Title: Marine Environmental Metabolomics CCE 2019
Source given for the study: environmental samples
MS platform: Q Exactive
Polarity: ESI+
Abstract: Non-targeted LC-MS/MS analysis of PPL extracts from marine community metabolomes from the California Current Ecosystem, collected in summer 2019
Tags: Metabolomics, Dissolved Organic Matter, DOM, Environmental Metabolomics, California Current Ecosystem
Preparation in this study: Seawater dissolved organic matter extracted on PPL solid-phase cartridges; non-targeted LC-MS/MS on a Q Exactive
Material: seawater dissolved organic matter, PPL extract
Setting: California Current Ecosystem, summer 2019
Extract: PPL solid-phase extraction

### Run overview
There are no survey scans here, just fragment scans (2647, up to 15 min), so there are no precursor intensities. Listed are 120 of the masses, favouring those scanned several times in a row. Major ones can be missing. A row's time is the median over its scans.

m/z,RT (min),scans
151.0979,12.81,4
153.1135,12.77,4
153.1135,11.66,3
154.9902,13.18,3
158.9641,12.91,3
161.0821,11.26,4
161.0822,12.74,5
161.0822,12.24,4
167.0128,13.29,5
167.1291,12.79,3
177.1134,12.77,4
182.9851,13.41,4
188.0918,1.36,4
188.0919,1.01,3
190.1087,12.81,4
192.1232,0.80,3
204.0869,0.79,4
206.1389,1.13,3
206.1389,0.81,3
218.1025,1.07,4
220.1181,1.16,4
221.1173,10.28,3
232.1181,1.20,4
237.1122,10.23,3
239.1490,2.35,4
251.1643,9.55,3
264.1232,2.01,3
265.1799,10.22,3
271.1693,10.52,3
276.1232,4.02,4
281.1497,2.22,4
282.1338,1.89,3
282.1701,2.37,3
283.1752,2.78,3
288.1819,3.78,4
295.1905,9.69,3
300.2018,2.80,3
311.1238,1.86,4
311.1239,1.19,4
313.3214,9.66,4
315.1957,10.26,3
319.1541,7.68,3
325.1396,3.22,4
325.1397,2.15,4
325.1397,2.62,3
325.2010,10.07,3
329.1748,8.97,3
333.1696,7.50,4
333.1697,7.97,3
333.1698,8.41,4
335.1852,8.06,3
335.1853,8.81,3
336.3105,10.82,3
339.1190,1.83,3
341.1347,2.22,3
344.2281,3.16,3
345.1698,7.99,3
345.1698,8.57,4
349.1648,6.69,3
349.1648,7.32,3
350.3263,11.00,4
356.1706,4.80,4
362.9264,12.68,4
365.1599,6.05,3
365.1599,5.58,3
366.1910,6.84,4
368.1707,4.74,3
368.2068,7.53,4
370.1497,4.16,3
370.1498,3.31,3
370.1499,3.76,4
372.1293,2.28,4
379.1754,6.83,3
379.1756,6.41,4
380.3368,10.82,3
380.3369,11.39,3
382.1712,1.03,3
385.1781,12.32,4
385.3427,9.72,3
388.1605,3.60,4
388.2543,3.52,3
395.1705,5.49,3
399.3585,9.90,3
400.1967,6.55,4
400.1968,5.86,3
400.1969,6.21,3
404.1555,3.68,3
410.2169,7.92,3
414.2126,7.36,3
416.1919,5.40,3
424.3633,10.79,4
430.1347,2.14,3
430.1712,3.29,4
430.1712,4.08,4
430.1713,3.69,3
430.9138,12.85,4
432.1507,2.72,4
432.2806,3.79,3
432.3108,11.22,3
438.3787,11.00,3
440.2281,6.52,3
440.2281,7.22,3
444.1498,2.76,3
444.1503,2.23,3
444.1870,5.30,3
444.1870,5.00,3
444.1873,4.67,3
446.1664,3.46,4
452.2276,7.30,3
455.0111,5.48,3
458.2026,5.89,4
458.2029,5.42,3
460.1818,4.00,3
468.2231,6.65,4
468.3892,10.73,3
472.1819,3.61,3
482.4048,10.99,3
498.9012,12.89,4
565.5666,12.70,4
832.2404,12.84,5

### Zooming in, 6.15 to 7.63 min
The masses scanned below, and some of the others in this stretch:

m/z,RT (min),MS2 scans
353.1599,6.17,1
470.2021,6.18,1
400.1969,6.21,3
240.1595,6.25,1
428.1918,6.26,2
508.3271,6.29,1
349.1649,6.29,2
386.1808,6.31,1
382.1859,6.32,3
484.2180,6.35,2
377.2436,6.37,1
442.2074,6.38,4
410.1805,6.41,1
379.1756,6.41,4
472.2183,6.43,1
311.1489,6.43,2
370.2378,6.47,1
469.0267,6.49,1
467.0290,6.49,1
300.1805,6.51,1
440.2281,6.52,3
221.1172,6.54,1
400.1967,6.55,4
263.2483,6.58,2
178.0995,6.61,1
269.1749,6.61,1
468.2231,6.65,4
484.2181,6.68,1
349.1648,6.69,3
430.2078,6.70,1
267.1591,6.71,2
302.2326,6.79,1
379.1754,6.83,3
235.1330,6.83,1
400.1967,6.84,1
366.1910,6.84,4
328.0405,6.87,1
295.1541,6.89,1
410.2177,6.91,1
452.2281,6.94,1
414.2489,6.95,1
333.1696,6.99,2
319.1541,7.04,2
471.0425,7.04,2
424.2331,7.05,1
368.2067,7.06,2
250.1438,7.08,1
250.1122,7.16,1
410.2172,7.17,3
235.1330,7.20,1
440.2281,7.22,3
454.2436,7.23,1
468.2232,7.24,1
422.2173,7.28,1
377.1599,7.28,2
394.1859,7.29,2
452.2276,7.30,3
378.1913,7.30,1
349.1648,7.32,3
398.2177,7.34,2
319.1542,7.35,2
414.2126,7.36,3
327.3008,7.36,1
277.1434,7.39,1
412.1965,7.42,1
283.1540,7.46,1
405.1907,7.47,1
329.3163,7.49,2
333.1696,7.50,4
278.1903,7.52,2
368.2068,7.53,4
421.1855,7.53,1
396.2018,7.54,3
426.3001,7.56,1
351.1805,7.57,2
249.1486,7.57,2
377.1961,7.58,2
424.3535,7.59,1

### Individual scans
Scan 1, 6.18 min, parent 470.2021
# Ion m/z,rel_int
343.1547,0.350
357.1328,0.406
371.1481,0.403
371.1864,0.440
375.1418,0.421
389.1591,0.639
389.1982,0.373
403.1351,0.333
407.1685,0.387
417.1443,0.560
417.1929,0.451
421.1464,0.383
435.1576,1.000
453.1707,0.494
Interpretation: The ion is C22H32NO10+. A better scan would help confirm this.

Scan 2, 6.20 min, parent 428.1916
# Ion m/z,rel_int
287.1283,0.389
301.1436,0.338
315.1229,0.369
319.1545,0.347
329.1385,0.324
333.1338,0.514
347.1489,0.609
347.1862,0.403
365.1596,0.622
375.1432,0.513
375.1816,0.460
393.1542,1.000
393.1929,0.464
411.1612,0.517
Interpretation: Likely formula C20H26O9 ([M+NH4]+, ion C20H30NO9+).
Peak formulas, by exact mass:
- 287.1283: C17H19O4+
- 301.1436: C18H21O4+
- 315.1229: C18H19O5+
- 319.1545: C18H23O5+
- 329.1385: C19H21O5+
- 333.1338: C18H21O6+
- 365.1596: C19H25O7+ loss of CH5NO2

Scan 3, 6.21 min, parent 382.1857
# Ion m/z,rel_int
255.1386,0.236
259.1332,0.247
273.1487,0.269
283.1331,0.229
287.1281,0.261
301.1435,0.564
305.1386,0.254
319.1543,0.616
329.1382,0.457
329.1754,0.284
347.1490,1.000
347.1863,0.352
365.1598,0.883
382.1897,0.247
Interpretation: Likely formula C19H24O7 ([M+NH4]+, ion C19H28NO7+).
Peak formulas, by exact mass:
- 255.1386: C17H19O2+
- 259.1332: C16H19O3+
- 273.1487: C17H21O3+
- 283.1331: C18H19O3+
- 287.1281: C17H19O4+
- 301.1435: C18H21O4+
- 305.1386: C17H21O5+ loss of C2H7NO2
- 319.1543: C18H23O5+ loss of CH5NO2
- 365.1598: C19H25O7+ loss of NH3
- 382.1897: C19H28NO7+ precursor

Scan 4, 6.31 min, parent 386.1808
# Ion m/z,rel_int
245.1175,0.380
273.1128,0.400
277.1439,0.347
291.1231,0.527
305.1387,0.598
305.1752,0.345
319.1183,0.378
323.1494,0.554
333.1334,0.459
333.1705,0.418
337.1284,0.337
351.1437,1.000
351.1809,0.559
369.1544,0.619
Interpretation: Likely formula C18H24O8 ([M+NH4]+, ion C18H28NO8+).
Peak formulas, by exact mass:
- 245.1175: C15H17O3+
- 273.1128: C16H17O4+
- 277.1439: C16H21O4+
- 291.1231: C16H19O5+
- 305.1387: C17H21O5+
- 319.1183: C17H19O6+
- 323.1494: C17H23O6+ loss of CH5NO2
- 333.1334: C18H21O6+ loss of 2 H2O + NH3
- 337.1284: C17H21O7+

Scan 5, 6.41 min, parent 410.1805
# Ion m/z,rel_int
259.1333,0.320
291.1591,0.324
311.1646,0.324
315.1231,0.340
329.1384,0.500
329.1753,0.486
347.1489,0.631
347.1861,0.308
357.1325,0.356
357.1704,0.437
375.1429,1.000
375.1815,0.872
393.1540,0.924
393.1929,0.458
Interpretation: Likely formula C20H24O8 ([M+NH4]+, ion C20H28NO8+).

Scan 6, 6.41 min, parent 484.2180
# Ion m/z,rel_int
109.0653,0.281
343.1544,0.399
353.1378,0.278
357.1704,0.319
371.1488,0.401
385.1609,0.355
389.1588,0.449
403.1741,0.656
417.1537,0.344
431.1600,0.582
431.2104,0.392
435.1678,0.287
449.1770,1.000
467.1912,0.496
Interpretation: The ion is C23H34NO10+. A better scan would help confirm this.

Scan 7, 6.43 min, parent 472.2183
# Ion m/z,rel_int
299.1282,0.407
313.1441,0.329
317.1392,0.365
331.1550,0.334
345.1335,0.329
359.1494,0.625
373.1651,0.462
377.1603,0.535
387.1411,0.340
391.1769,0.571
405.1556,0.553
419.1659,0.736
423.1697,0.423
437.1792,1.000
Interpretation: Likely formula C22H30O10 ([M+NH4]+, ion C22H34NO10+).
Peak formulas, by exact mass:
- 313.1441: C19H21O4+
- 331.1550: C19H23O5+
- 345.1335: C19H21O6+
- 359.1494: C20H23O6+
- 373.1651: C21H25O6+
- 377.1603: C20H25O7+
- 391.1769: C21H27O7+
- 405.1556: C21H25O8+

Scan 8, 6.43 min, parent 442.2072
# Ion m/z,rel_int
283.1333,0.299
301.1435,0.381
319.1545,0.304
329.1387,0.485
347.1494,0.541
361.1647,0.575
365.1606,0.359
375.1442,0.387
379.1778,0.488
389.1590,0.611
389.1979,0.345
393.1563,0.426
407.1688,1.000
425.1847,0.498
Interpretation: Likely formula C21H28O9 ([M+NH4]+, ion C21H32NO9+).
Peak formulas, by exact mass:
- 283.1333: C18H19O3+
- 301.1435: C18H21O4+
- 319.1545: C18H23O5+
- 329.1387: C19H21O5+
- 347.1494: C19H23O6+
- 361.1647: C20H25O6+
- 365.1606: C19H25O7+ loss of C2H7NO2
- 375.1442: C20H23O7+
- 379.1778: C20H27O7+ loss of CH5NO2
- 393.1563: C20H25O8+

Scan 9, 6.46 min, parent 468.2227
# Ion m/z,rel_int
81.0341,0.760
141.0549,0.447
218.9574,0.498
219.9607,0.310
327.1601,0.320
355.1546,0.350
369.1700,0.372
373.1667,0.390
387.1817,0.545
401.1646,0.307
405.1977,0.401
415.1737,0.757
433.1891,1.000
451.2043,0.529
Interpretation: Likely formula C23H30O9 ([M+NH4]+, ion C23H34NO9+).

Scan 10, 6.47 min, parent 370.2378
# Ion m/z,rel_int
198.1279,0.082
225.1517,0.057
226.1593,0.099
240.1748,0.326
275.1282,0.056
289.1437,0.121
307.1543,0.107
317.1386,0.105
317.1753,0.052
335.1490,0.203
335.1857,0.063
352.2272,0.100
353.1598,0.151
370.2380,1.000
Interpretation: Likely formula C23H31NO3 ([M+H]+, ion C23H32NO3+).

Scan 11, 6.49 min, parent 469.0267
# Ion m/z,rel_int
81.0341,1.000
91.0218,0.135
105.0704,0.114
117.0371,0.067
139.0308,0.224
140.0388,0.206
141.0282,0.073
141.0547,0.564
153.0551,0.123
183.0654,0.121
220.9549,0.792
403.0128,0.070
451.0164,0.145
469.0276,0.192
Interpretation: Fragments with one fitting formula: 153.0551 C8H9O3+, 141.0547 C7H9O3+, 105.0704 C8H9+, 81.0341 C5H5O+.

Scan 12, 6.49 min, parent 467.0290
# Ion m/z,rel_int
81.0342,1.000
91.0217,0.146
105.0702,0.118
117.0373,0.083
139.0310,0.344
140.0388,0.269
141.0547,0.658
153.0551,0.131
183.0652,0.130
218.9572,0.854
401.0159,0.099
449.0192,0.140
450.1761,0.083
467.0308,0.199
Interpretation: Precursor loses H2O to 449.0192. Fragments with one fitting formula: 153.0551 C8H9O3+, 141.0547 C7H9O3+, 105.0702 C8H9+, 81.0342 C5H5O+.

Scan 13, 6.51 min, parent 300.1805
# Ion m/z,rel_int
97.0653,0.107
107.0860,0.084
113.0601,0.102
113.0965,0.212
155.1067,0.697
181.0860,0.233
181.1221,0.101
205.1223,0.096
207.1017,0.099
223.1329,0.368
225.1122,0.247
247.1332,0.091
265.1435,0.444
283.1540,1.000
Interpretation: Likely formula C15H22O5 ([M+NH4]+, ion C15H26NO5+).
Peak formulas, by exact mass:
- 97.0653: C6H9O+
- 107.0860: C8H11+
- 113.0601: C6H9O2+
- 113.0965: C7H13O+
- 155.1067: C9H15O2+
- 181.0860: C10H13O3+
- 181.1221: C11H17O2+
- 205.1223: C13H17O2+
- 207.1017: C12H15O3+
- 223.1329: C13H19O3+ loss of C2H7NO2
- 225.1122: C12H17O4+ loss of C3H9NO
- 247.1332: C15H19O3+ loss of 2 H2O + NH3
- 265.1435: C15H21O4+ loss of H2O + NH3

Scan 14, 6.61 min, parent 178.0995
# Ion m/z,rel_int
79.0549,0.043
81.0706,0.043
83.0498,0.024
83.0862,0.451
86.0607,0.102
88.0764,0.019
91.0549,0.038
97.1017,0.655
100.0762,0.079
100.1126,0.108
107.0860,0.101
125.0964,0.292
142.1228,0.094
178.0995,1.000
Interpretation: [M+H]+ of C8H16ClNO; best candidate, uncertain: 8-chlorooctanamide, NC(=O)CCCCCCCCl. Likely class: Fatty Acyls.
Peak formulas, by exact mass:
- 79.0549: C6H7+
- 81.0706: C6H9+
- 83.0862: C6H11+ loss of C2H6ClNO
- 86.0607: C4H8NO+ loss of C4H9Cl
- 97.1017: C7H13+ loss of CH4ClNO
- 100.0762: C5H10NO+ loss of C3H7Cl
- 100.1126: C6H14N+ loss of C2H3ClO
- 142.1228: C8H16NO+ loss of HCl
- 178.0995: C8H17ClNO+ precursor
Possible structures for C8H16ClNO [M+H]+ (probability):
- 8-chlorooctanamide, NC(=O)CCCCCCCCl 0.64
- none of these 0.36

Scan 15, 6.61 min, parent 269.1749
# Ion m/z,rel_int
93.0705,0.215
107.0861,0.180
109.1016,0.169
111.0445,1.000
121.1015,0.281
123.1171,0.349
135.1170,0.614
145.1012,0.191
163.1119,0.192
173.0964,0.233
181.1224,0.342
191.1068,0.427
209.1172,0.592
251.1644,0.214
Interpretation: Likely formula C15H24O4 ([M+H]+, ion C15H25O4+).
Peak formulas, by exact mass:
- 93.0705: C7H9+
- 107.0861: C8H11+
- 109.1016: C8H13+
- 111.0445: C6H7O2+
- 121.1015: C9H13+
- 123.1171: C9H15+
- 135.1170: C10H15+
- 163.1119: C11H15O+
- 173.0964: C12H13O+
- 181.1224: C11H17O2+ loss of C4H8O2
- 191.1068: C12H15O2+
- 209.1172: C12H17O3+ loss of C3H8O
- 251.1644: C15H23O3+ loss of H2O

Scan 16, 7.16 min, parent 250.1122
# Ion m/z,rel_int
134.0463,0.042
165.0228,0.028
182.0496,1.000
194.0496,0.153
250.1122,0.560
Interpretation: [M+H]+ of C11H15N5S; best candidate, uncertain: N-(3-methylbut-2-enyl)-2-methylsulfanyl-7H-purin-6-amine, CSc1nc(NCC=C(C)C)c2[nH]cnc2n1.
Peak formulas, by exact mass:
- 134.0463: C5H4N5+
- 182.0496: C6H8N5S+ loss of C5H8
- 194.0496: C7H8N5S+ loss of C4H8
- 250.1122: C11H16N5S+ precursor
Possible structures for C11H15N5S [M+H]+ (probability):
- N-(3-methylbut-2-enyl)-2-methylsulfanyl-7H-purin-6-amine, CSc1nc(NCC=C(C)C)c2[nH]cnc2n1 0.61
- none of these 0.39

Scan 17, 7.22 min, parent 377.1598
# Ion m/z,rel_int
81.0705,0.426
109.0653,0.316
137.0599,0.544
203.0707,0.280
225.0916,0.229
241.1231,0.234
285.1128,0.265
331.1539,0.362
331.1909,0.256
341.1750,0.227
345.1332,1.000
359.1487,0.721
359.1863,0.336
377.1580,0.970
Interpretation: Fragments with one fitting formula: 109.0653 C7H9O+, 81.0705 C6H9+.

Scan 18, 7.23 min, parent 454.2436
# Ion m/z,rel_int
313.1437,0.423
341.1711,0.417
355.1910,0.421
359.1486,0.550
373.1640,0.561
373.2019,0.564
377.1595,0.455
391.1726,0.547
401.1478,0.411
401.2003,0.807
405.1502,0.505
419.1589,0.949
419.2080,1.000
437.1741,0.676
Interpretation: Likely formula C23H32O8 ([M+NH4]+, ion C23H36NO8+).

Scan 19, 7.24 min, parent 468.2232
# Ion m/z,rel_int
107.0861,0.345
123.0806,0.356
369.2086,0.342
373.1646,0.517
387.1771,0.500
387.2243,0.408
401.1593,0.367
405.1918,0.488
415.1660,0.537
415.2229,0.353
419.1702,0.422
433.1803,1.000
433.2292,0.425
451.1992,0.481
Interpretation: The ion is C23H34NO9+.
Peak formulas, by exact mass:
- 107.0861: C8H11+
- 123.0806: C8H11O+
- 405.1918: C22H29O7+ loss of CH5NO2
- 415.2229: C20H33NO8+•
- 419.1702: C22H27O8+
- 451.1992: C23H31O9+ loss of NH3

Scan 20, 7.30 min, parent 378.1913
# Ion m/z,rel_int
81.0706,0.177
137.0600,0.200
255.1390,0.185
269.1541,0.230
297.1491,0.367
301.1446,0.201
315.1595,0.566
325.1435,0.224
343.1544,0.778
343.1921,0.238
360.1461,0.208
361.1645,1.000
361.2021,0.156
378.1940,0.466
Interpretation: Likely formula C20H24O6 ([M+NH4]+, ion C20H28NO6+).
Peak formulas, by exact mass:
- 81.0706: C6H9+
- 137.0600: C8H9O2+
- 255.1390: C17H19O2+
- 269.1541: C18H21O2+
- 297.1491: C19H21O3+
- 301.1446: C18H21O4+ loss of C2H7NO2
- 315.1595: C19H23O4+ loss of CH5NO2
- 325.1435: C20H21O4+ loss of 2 H2O + NH3
- 343.1544: C20H23O5+ loss of H2O + NH3
- 378.1940: C20H28NO6+ precursor

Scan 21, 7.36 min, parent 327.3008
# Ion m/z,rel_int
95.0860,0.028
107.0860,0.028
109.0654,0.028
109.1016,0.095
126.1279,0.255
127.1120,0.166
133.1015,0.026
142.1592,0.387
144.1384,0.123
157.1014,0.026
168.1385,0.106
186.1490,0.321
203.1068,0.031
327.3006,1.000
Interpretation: Ion formula probably C19H39N2O2+.
Peak formulas, by exact mass:
- 95.0860: C7H11+
- 107.0860: C8H11+
- 109.0654: C7H9O+
- 109.1016: C8H13+
- 126.1279: C8H16N+
- 127.1120: C8H15O+
- 142.1592: C9H20N+
- 144.1384: C8H18NO+
- 157.1014: C12H13+
- 168.1385: C10H18NO+
- 186.1490: C10H20NO2+
- 327.3006: C19H39N2O2+ precursor

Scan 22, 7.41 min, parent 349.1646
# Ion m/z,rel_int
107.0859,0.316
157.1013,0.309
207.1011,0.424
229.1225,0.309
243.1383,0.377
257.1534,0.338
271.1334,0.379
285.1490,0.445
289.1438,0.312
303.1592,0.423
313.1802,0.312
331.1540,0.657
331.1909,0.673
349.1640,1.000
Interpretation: Likely formula C19H24O6 ([M+H]+, ion C19H25O6+).
Peak formulas, by exact mass:
- 107.0859: C8H11+
- 157.1013: C12H13+
- 229.1225: C15H17O2+
- 243.1383: C16H19O2+
- 271.1334: C17H19O3+ loss of C2H6O3
- 285.1490: C18H21O3+ loss of CH2O2 + H2O
- 289.1438: C17H21O4+ loss of C2H4O2
- 303.1592: C18H23O4+ loss of CH2O2
- 349.1640: C19H25O6+ precursor

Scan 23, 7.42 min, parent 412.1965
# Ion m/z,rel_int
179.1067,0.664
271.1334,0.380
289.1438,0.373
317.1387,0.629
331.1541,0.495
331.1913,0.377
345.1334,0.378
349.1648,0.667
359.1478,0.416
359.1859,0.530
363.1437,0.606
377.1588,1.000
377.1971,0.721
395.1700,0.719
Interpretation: Likely formula C20H26O8 ([M+NH4]+, ion C20H30NO8+).
Peak formulas, by exact mass:
- 179.1067: C11H15O2+
- 271.1334: C17H19O3+
- 289.1438: C17H21O4+
- 317.1387: C18H21O5+
- 345.1334: C19H21O6+
- 349.1648: C19H25O6+ loss of CH5NO2

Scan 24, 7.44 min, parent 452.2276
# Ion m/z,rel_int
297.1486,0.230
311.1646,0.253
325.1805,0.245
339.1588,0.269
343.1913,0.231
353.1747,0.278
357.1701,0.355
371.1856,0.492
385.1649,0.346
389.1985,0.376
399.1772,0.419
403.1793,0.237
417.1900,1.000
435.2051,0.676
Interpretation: Likely formula C23H30O8 ([M+NH4]+, ion C23H34NO8+).

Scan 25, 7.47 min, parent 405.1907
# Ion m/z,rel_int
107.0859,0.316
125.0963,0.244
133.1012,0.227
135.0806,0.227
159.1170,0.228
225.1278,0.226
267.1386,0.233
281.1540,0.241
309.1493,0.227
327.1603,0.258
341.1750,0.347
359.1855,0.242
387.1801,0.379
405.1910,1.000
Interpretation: Likely formula C22H28O7 ([M+H]+, ion C22H29O7+).
Peak formulas, by exact mass:
- 107.0859: C8H11+
- 125.0963: C8H13O+
- 135.0806: C9H11O+
- 159.1170: C12H15+
- 225.1278: C16H17O+
- 267.1386: C18H19O2+
- 281.1540: C19H21O2+
- 309.1493: C20H21O3+
- 327.1603: C20H23O4+ loss of C2H6O3
- 341.1750: C21H25O4+ loss of CH2O2 + H2O
- 359.1855: C21H27O5+ loss of CH2O2
- 405.1910: C22H29O7+ precursor

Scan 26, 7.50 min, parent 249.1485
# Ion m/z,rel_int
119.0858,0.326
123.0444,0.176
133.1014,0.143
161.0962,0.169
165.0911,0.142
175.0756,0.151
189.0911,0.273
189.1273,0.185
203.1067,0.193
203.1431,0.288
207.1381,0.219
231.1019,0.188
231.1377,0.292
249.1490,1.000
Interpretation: Likely formula C15H20O3 ([M+H]+, ion C15H21O3+).
Peak formulas, by exact mass:
- 119.0858: C9H11+
- 123.0444: C7H7O2+
- 161.0962: C11H13O+ loss of C4H8O2
- 165.0911: C10H13O2+ loss of C5H8O
- 175.0756: C11H11O2+ loss of C4H10O
- 189.0911: C12H13O2+ loss of C3H8O
- 189.1273: C13H17O+ loss of C2H4O2
- 203.1067: C13H15O2+ loss of C2H6O
- 203.1431: C14H19O+ loss of CH2O2
- 207.1381: C13H19O2+ loss of C2H2O
- 249.1490: C15H21O3+ precursor

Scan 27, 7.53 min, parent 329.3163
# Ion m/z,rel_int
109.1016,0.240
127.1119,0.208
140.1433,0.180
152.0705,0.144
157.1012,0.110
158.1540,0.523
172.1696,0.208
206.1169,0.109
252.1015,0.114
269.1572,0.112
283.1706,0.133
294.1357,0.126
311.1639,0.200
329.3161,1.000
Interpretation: The ion is C19H41N2O2+. A better scan would help confirm this.

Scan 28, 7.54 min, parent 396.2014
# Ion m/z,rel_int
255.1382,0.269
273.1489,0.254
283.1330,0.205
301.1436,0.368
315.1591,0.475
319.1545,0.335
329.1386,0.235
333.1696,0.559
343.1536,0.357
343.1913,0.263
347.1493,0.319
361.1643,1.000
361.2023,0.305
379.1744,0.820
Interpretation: Likely formula C20H26O7 ([M+NH4]+, ion C20H30NO7+).
Peak formulas, by exact mass:
- 255.1382: C17H19O2+
- 273.1489: C17H21O3+
- 283.1330: C18H19O3+
- 301.1436: C18H21O4+
- 315.1591: C19H23O4+
- 319.1545: C18H23O5+ loss of C2H7NO2
- 329.1386: C19H21O5+
- 347.1493: C19H23O6+

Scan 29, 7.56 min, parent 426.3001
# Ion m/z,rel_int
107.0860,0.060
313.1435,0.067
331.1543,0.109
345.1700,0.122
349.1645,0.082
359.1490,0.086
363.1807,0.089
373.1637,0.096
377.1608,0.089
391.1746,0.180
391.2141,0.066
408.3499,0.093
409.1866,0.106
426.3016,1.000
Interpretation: Fragments with one fitting formula: 107.0860 C8H11+.

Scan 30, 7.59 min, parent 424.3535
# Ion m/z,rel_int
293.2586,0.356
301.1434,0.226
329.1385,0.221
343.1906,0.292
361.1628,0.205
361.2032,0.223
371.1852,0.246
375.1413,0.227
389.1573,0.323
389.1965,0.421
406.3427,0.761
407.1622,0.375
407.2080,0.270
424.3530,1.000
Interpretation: The ion is C24H46N3O3+. A better scan would help confirm this. Much of the strong signal is not assigned to this ion.

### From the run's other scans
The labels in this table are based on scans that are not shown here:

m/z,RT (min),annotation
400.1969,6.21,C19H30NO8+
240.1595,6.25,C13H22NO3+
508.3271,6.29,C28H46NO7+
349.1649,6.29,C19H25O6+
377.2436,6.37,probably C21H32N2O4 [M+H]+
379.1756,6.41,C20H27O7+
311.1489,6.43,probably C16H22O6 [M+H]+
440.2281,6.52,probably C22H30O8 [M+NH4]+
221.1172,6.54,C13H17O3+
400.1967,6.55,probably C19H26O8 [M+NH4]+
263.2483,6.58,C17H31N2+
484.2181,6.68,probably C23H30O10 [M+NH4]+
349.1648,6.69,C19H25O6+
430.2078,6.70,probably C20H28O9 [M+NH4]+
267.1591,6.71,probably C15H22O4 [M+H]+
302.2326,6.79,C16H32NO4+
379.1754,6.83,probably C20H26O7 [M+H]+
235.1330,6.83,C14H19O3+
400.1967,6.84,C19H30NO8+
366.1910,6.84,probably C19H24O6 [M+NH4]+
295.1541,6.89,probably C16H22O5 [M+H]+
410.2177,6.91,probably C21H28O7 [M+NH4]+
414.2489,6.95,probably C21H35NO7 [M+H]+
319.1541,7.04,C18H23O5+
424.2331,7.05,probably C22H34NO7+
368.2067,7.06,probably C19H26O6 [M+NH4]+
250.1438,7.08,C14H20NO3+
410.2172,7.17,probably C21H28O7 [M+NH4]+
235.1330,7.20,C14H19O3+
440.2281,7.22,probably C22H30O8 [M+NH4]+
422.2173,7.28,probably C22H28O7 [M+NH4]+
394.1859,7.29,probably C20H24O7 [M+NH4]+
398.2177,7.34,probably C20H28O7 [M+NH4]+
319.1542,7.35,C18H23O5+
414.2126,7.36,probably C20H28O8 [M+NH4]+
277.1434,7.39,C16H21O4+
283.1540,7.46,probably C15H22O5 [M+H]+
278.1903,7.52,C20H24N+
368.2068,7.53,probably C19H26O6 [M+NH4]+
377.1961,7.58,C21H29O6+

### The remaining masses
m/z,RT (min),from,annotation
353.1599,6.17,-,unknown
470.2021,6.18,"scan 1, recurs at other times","probably C22H32NO10+ (perhaps background, or a peak's tail)"
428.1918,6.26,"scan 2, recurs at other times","probably C20H26O9 [M+NH4]+ (perhaps background, or a peak's tail)"
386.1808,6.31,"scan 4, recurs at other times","probably C18H24O8 [M+NH4]+ (perhaps background, or a peak's tail)"
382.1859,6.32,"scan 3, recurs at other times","probably C19H24O7 [M+NH4]+ (perhaps background, or a peak's tail)"
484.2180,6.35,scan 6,probably C23H34NO10+
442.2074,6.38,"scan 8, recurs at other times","probably C21H28O9 [M+NH4]+ (perhaps background, or a peak's tail)"
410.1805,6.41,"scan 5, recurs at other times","probably C20H24O8 [M+NH4]+ (perhaps background, or a peak's tail)"
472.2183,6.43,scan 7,probably C22H30O10 [M+NH4]+
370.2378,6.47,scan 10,probably C23H31NO3 [M+H]+
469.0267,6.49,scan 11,unknown
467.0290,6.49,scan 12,unknown
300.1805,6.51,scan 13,probably C15H22O5 [M+NH4]+
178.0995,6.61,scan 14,"tentatively 8-chlorooctanamide, C8H16ClNO [M+H]+"
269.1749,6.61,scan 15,probably C15H24O4 [M+H]+
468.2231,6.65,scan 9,probably C23H30O9 [M+NH4]+
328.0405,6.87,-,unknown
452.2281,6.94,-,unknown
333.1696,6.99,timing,probably [M+H-H2O]+ of the molecule that gives 368.2067 (C19H26O6)
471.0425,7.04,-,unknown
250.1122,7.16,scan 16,"tentatively N-(3-methylbut-2-enyl)-2-methylsulfanyl-7H-purin-6-amine, C11H15N5S [M+H]+"
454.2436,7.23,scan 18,probably C23H32O8 [M+NH4]+
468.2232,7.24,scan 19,C23H34NO9+
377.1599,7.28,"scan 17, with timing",probably [M+H]+ of the molecule that gives 394.1859 (C20H24O7)
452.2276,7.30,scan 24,probably C23H30O8 [M+NH4]+
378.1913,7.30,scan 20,probably C20H24O6 [M+NH4]+
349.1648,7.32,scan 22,probably C19H24O6 [M+H]+
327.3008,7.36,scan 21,tentatively C19H39N2O2+
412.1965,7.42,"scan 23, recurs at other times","probably C20H26O8 [M+NH4]+ (perhaps background, or a peak's tail)"
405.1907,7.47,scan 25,probably C22H28O7 [M+H]+
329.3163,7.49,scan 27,probably C19H41N2O2+
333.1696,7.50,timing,probably [M+H-H2O]+ of the molecule that gives 368.2068 (C19H26O6)
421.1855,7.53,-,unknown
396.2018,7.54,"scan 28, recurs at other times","probably C20H26O7 [M+NH4]+ (perhaps background, or a peak's tail)"
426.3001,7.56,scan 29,unknown
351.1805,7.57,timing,probably [M+H]+ of the molecule that gives 368.2068 (C19H26O6)
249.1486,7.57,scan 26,probably C15H20O3 [M+H]+
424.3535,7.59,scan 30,probably C24H46N3O3+ (the spectrum may be mixed)

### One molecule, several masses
- At 7.06 min, 2 masses probably come from one molecule, C19H26O6: 368.2067 [M+NH4]+ and 333.1696 [M+H-H2O]+.
- At 7.29 min, 2 masses probably come from one molecule, C20H24O7: 394.1859 [M+NH4]+ and 377.1599 [M+H]+.
- At 7.53 min, 3 masses probably come from one molecule, C19H26O6: 368.2068 [M+NH4]+, 351.1805 [M+H]+ and 333.1696 [M+H-H2O]+.